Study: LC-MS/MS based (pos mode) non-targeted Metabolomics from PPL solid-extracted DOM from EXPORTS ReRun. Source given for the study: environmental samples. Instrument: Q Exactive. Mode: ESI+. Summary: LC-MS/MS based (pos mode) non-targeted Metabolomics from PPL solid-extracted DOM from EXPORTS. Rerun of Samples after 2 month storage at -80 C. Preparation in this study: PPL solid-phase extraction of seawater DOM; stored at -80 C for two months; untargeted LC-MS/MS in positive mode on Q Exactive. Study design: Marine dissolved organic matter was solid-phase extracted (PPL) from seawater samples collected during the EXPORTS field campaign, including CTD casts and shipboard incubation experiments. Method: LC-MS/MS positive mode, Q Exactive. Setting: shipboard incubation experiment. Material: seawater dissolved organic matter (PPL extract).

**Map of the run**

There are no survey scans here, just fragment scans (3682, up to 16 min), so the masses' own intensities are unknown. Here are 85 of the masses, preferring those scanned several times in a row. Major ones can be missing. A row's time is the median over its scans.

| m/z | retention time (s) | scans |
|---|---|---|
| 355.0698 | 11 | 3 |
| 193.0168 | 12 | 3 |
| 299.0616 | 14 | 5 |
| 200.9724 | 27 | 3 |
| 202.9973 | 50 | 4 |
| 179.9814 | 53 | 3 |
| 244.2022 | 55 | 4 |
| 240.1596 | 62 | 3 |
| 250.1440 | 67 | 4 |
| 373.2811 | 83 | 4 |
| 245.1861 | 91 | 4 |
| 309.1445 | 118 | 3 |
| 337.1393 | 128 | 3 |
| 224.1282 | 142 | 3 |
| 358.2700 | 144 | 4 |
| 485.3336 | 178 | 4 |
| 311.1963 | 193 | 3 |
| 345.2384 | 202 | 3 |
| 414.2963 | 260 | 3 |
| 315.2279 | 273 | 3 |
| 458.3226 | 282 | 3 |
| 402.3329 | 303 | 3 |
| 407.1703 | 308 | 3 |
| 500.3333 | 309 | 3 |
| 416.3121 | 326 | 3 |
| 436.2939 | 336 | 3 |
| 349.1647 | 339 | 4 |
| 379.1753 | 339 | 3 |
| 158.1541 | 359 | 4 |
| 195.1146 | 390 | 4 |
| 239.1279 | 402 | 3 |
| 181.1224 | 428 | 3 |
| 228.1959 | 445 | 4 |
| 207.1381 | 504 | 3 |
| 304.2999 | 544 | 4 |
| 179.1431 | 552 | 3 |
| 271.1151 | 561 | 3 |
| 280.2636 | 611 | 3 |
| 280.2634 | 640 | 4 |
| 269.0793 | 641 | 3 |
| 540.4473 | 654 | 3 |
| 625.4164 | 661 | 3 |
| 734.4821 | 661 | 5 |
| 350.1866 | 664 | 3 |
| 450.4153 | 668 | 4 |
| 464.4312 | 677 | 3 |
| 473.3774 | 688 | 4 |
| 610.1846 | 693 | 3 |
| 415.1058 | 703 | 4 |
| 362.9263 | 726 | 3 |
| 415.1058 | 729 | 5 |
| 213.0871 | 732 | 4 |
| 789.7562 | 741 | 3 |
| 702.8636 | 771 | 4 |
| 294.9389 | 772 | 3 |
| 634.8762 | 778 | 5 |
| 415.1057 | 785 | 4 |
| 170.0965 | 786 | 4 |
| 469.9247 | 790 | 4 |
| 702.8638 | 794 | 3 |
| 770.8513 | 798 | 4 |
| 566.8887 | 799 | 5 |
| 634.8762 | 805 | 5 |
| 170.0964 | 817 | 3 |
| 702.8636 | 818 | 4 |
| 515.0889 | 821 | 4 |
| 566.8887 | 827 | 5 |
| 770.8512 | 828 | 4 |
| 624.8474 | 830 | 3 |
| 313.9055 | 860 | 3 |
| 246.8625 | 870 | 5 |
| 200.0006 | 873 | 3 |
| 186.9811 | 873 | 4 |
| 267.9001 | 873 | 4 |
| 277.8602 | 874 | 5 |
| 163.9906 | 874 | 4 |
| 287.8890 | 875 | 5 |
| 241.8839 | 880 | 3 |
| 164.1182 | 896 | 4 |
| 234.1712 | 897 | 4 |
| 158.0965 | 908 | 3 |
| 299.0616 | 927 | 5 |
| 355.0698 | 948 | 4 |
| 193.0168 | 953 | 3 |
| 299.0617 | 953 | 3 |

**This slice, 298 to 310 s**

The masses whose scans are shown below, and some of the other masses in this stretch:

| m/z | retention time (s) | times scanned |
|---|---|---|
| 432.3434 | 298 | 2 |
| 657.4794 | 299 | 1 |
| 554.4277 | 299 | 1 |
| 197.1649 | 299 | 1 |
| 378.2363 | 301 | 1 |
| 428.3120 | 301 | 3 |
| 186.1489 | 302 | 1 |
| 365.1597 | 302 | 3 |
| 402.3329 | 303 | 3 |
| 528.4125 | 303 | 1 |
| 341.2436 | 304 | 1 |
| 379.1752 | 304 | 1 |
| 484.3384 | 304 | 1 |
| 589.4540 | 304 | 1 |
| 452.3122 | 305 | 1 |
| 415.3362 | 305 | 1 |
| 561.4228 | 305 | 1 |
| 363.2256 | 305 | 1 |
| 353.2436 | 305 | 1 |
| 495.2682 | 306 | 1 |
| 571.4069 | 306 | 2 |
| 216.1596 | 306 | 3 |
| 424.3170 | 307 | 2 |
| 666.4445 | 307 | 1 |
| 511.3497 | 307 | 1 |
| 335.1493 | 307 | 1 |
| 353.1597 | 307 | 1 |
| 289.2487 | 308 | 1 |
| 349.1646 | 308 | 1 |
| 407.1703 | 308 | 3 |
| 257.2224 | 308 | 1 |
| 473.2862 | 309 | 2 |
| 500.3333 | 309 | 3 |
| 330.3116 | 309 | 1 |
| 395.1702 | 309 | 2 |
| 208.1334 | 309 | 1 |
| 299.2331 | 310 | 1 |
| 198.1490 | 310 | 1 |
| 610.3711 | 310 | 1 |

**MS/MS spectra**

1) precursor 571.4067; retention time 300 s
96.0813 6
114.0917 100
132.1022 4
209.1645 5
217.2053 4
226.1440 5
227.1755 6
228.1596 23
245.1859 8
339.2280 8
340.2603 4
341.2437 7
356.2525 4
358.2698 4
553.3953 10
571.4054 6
Ion C29H55N4O7+, likely [M+H]+ of C29H54N4O7; structure open.
Peak assignments:
571.4054: C29H55N4O7+ precursor
341.2437: C18H33N2O4+
340.2603: C18H34N3O3+
339.2280: C18H31N2O4+
245.1859: C12H25N2O3+
228.1596: C12H22NO3+
227.1755: C12H23N2O2+
226.1440: C12H20NO3+
132.1022: C6H14NO2+
114.0917: C6H12NO+
96.0813: C6H10N+
Ranked candidates for C29H54N4O7 [M+H]+:
CC(C)(C)OC(=O)NCCCCCC(=O)NCCCCCC(=O)NCCCCCC(=O)NCCCCCC(=O)O, p=0.43
not listed, p=0.57

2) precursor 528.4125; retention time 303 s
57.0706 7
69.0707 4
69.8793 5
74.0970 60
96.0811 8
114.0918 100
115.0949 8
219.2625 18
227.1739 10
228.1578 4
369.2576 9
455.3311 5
Fragments with one fitting formula: 114.0918 C6H12NO+, 96.0811 C6H10N+, 74.0970 C4H12N+. Formula: undetermined. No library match.

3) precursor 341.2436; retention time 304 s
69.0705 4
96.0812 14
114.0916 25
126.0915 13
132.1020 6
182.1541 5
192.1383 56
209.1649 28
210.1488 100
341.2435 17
Ion C18H33N2O4+, likely [M+H]+ of C18H32N2O4; structure open.
Peak assignments:
341.2435: C18H33N2O4+ precursor
210.1488: C12H20NO2+
209.1649: C12H21N2O+
192.1383: C12H18NO+
182.1541: C11H20NO+
132.1020: C6H14NO2+
126.0915: C7H12NO+
114.0916: C6H12NO+
96.0812: C6H10N+
69.0705: C5H9+

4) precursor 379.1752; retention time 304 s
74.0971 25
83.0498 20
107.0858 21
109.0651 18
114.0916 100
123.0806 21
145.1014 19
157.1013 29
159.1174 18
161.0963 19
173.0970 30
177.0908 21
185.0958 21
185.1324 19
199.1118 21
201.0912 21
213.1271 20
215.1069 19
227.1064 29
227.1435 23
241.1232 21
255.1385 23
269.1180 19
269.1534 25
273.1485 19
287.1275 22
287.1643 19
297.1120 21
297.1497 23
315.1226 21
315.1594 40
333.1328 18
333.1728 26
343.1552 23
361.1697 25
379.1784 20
Ion C20H27O7+, likely [M+H]+ of C20H26O7; structure open.
Peak assignments:
379.1784: C20H27O7+ precursor
343.1552: C20H23O5+ (2 H2O lost)
315.1594: C19H23O4+ (CH2O2 + H2O lost)
297.1497: C19H21O3+
287.1643: C18H23O3+ (C2H4O4 lost)
273.1485: C17H21O3+
269.1180: C17H17O3+
255.1385: C17H19O2+
241.1232: C16H17O2+
227.1435: C16H19O+
227.1064: C15H15O2+
215.1069: C14H15O2+
213.1271: C15H17O+
201.0912: C13H13O2+
199.1118: C14H15O+
185.1324: C14H17+
185.0958: C13H13O+
177.0908: C11H13O2+
173.0970: C12H13O+
161.0963: C11H13O+
159.1174: C12H15+
157.1013: C12H13+
145.1014: C11H13+
123.0806: C8H11O+
109.0651: C7H9O+
107.0858: C8H11+
83.0498: C5H7O+

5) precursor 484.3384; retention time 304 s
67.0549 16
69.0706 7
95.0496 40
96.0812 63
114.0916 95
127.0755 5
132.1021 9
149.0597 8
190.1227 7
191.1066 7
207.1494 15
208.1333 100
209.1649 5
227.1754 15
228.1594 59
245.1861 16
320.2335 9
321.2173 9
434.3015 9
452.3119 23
Ion C25H46N3O6+, likely [M+H]+ of C25H45N3O6; structure open.
Peak assignments:
434.3015: C24H40N3O4+
321.2173: C18H29N2O3+
320.2335: C18H30N3O2+
245.1861: C12H25N2O3+
228.1594: C12H22NO3+
227.1754: C12H23N2O2+
209.1649: C12H21N2O+
208.1333: C12H18NO2+
207.1494: C12H19N2O+
191.1066: C12H15O2+
190.1227: C12H16NO+
149.0597: C9H9O2+
132.1021: C6H14NO2+
127.0755: C7H11O2+
114.0916: C6H12NO+
96.0812: C6H10N+
95.0496: C6H7O+
69.0706: C5H9+
67.0549: C5H7+

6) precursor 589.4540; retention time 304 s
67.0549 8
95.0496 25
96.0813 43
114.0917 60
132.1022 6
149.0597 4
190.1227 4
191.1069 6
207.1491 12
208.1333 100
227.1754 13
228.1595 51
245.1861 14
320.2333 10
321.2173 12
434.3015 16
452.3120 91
Fragments with one fitting formula: 132.1022 C6H14NO2+, 114.0917 C6H12NO+, 96.0813 C6H10N+, 95.0496 C6H7O+. Formula: undetermined. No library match.

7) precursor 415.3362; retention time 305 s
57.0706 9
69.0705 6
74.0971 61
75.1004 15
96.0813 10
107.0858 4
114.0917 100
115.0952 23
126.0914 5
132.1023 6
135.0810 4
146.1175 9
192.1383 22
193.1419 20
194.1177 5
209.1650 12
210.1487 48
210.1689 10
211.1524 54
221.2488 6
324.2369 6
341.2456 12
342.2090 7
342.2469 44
Fragments with one fitting formula: 132.1023 C6H14NO2+, 126.0914 C7H12NO+, 114.0917 C6H12NO+, 96.0813 C6H10N+, 74.0971 C4H12N+, 69.0705 C5H9+. Formula: undetermined. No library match.

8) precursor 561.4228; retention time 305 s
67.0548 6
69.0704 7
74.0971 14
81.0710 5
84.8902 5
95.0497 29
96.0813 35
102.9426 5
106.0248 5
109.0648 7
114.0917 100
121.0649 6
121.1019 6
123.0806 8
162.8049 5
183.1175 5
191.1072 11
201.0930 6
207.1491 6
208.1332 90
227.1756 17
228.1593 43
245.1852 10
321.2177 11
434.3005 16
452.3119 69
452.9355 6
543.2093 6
Fragments with one fitting formula: 123.0806 C8H11O+, 121.1019 C9H13+, 121.0649 C8H9O+, 114.0917 C6H12NO+, 109.0648 C7H9O+, 96.0813 C6H10N+, 95.0497 C6H7O+, 74.0971 C4H12N+, 69.0704 C5H9+, 67.0548 C5H7+. Formula: undetermined. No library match.

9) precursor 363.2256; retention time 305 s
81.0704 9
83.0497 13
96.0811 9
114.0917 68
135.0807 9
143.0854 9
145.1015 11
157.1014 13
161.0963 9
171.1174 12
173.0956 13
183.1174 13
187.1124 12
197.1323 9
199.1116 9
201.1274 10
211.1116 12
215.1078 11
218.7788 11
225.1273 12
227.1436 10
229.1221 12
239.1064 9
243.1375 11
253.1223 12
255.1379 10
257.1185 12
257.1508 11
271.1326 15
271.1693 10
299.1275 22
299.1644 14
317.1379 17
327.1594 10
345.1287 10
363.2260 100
Elutes with scan 3, and the two masses fit one molecule, C18H32N2O4, as [M+H]+ there and [M+Na]+ here. So this ion is probably C18H32N2NaO4+.
Peak assignments:
363.2260: C18H32N2NaO4+ precursor
271.1693: C18H23O2+
257.1508: C12H21N2O4+
229.1221: C15H17O2+
227.1436: C16H19O+
225.1273: C16H17O+
211.1116: C15H15O+
199.1116: C14H15O+
197.1323: C15H17+
187.1124: C13H15O+
183.1174: C14H15+
171.1174: C13H15+
161.0963: C11H13O+
157.1014: C12H13+
145.1015: C11H13+
143.0854: C11H11+
135.0807: C9H11O+
114.0917: C6H12NO+
96.0811: C6H10N+
83.0497: C5H7O+
81.0704: C6H9+

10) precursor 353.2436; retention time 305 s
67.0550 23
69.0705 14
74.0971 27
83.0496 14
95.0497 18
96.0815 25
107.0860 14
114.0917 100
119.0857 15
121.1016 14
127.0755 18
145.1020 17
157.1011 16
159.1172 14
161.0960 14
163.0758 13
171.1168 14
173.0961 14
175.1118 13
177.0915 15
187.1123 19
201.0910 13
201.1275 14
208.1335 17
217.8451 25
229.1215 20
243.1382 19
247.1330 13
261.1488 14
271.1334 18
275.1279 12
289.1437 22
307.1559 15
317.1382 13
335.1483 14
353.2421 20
Ion formula probably C19H33N2O4+. This ion alone may not settle the call.
Peak assignments:
353.2421: C19H33N2O4+ precursor
261.1488: C16H21O3+
243.1382: C16H19O2+
208.1335: C12H18NO2+
187.1123: C13H15O+
177.0915: C11H13O2+
175.1118: C12H15O+
173.0961: C12H13O+
171.1168: C13H15+
163.0758: C10H11O2+
161.0960: C11H13O+
159.1172: C12H15+
157.1011: C12H13+
145.1020: C11H13+
127.0755: C7H11O2+
121.1016: C9H13+
119.0857: C9H11+
114.0917: C6H12NO+
107.0860: C8H11+
96.0815: C6H10N+
95.0497: C6H7O+
83.0496: C5H7O+
74.0971: C4H12N+
69.0705: C5H9+
67.0550: C5H7+

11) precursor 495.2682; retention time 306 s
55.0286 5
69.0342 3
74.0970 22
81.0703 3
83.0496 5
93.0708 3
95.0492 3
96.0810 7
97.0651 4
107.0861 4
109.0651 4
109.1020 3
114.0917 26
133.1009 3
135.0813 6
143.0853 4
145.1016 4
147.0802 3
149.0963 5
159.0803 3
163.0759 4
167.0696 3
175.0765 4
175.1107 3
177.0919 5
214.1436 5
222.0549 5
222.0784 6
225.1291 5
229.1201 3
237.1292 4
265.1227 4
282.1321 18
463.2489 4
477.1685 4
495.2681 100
Fragments with one fitting formula: 149.0963 C10H13O+, 145.1016 C11H13+, 135.0813 C9H11O+, 114.0917 C6H12NO+, 109.0651 C7H9O+, 107.0861 C8H11+, 97.0651 C6H9O+, 96.0810 C6H10N+, 95.0492 C6H7O+, 83.0496 C5H7O+, 81.0703 C6H9+, 74.0970 C4H12N+, 69.0342 C4H5O+. Formula: undetermined. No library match.

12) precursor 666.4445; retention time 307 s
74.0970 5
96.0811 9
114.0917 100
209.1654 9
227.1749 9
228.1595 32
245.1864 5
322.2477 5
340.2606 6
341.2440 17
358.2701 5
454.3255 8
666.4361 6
Ion formula probably C34H60N5O8+. This ion alone may not settle the call.
Peak assignments:
454.3255: C19H44N5O7+
341.2440: C18H33N2O4+
340.2606: C18H34N3O3+
245.1864: C12H25N2O3+
228.1595: C12H22NO3+
209.1654: C12H21N2O+
114.0917: C6H12NO+
96.0811: C6H10N+
74.0970: C4H12N+

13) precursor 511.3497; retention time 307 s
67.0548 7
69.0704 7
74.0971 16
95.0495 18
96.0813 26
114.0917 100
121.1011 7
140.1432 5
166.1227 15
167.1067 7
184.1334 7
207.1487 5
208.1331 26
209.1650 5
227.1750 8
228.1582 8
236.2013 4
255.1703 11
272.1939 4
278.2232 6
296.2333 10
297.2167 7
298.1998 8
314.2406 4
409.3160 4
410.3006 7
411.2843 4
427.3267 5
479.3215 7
Fragments with one fitting formula: 121.1011 C9H13+, 114.0917 C6H12NO+, 96.0813 C6H10N+, 95.0495 C6H7O+, 69.0704 C5H9+, 67.0548 C5H7+. Formula: undetermined. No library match.

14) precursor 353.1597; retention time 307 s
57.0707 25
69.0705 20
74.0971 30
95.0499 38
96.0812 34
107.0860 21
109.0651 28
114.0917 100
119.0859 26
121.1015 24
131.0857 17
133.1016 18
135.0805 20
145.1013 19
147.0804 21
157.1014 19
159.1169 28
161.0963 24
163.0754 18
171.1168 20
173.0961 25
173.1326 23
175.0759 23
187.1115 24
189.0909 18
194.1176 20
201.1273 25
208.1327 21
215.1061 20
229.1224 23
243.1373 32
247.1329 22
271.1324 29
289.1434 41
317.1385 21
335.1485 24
Ion C18H25O7+, likely [M+H]+ of C18H24O7; structure open.
Peak assignments:
317.1385: C18H21O5+ (2 H2O lost)
289.1434: C17H21O4+ (CH2O2 + H2O lost)
247.1329: C15H19O3+
229.1224: C15H17O2+
201.1273: C14H17O+
189.0909: C12H13O2+
187.1115: C13H15O+
175.0759: C11H11O2+
173.1326: C13H17+
173.0961: C12H13O+
171.1168: C13H15+
163.0754: C10H11O2+
161.0963: C11H13O+
159.1169: C12H15+
157.1014: C12H13+
147.0804: C10H11O+
145.1013: C11H13+
135.0805: C9H11O+
133.1016: C10H13+
131.0857: C10H11+
121.1015: C9H13+
119.0859: C9H11+
109.0651: C7H9O+
107.0860: C8H11+
95.0499: C6H7O+
69.0705: C5H9+
57.0707: C4H9+

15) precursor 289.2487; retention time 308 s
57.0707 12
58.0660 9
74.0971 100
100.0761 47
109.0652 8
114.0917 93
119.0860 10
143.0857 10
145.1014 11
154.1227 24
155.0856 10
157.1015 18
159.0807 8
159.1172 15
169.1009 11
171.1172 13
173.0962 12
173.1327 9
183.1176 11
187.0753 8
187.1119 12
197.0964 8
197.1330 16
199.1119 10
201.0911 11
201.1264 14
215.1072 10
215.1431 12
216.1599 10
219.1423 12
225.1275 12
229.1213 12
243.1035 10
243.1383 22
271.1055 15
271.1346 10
Ion formula probably C15H33N2O3+.
Peak assignments:
216.1599: C11H22NO3+ (C4H11N lost)
157.1015: C12H13+
154.1227: C9H16NO+
145.1014: C11H13+
143.0857: C11H11+
119.0860: C9H11+
114.0917: C6H12NO+
109.0652: C7H9O+
100.0761: C5H10NO+
74.0971: C4H12N+
58.0660: C3H8N+
57.0707: C4H9+

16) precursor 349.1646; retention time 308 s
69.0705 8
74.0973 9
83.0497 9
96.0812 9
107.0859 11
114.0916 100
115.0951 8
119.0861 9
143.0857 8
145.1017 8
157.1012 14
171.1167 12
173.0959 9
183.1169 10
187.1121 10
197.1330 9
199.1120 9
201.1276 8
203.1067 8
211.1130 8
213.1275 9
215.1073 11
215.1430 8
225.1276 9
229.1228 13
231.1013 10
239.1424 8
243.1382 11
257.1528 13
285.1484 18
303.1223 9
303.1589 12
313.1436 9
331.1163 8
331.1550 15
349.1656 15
Ion C19H25O6+, likely [M+H]+ of C19H24O6; structure open.

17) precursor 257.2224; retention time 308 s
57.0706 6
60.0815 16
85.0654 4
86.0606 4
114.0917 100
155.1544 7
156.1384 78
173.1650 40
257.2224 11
Composition C14H29N2O2+; not identified further.
Peak assignments:
257.2224: C14H29N2O2+ precursor
173.1650: C9H21N2O+ (C5H8O lost)
156.1384: C9H18NO+
155.1544: C9H19N2+
114.0917: C6H12NO+
86.0606: C4H8NO+
85.0654: C5H9O+
60.0815: C3H10N+
57.0706: C4H9+

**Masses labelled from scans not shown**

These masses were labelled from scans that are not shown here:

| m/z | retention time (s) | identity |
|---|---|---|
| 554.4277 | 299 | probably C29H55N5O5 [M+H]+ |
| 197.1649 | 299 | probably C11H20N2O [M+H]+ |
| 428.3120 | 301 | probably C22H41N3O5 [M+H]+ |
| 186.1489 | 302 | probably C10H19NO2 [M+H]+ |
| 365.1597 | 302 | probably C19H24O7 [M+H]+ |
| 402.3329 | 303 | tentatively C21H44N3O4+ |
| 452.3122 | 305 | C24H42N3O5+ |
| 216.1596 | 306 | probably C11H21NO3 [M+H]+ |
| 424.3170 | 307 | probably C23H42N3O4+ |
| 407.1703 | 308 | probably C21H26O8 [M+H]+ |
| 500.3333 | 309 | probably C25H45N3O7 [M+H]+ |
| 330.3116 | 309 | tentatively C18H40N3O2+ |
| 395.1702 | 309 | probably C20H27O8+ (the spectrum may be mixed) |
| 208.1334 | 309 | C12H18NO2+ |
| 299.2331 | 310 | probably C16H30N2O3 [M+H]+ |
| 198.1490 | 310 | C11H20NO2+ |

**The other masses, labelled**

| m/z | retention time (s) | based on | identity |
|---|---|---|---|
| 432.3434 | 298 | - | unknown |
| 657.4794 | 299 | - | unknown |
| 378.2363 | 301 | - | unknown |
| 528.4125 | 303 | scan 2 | unknown |
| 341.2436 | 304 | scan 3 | probably C18H32N2O4 [M+H]+ |
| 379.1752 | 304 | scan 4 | probably C20H26O7 [M+H]+ |
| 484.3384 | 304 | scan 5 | probably C25H45N3O6 [M+H]+ |
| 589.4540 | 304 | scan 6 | unknown |
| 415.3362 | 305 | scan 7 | unknown |
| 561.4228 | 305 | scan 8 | unknown |
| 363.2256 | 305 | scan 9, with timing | probably [M+Na]+ of the molecule that gives 341.2436 (C18H32N2O4) |
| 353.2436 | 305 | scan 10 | tentatively C19H33N2O4+ |
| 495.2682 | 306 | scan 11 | unknown |
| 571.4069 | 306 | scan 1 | probably C29H54N4O7 [M+H]+ |
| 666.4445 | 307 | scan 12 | tentatively C34H60N5O8+ |
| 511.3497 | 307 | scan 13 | unknown |
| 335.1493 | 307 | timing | probably [M+H-H2O]+ of the molecule that gives 353.1597 (C18H24O7) |
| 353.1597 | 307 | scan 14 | probably C18H24O7 [M+H]+ |
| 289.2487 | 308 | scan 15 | tentatively C15H33N2O3+ |
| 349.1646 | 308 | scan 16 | probably C19H24O6 [M+H]+ |
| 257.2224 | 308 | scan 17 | C14H29N2O2+ |
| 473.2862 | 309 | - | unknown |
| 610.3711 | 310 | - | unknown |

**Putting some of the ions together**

- At 304 s, 2 masses probably come from one molecule, C18H32N2O4: 341.2436 [M+H]+ and 363.2256 [M+Na]+.
- At 307 s, 2 masses probably come from one molecule, C18H24O7: 353.1597 [M+H]+ and 335.1493 [M+H-H2O]+.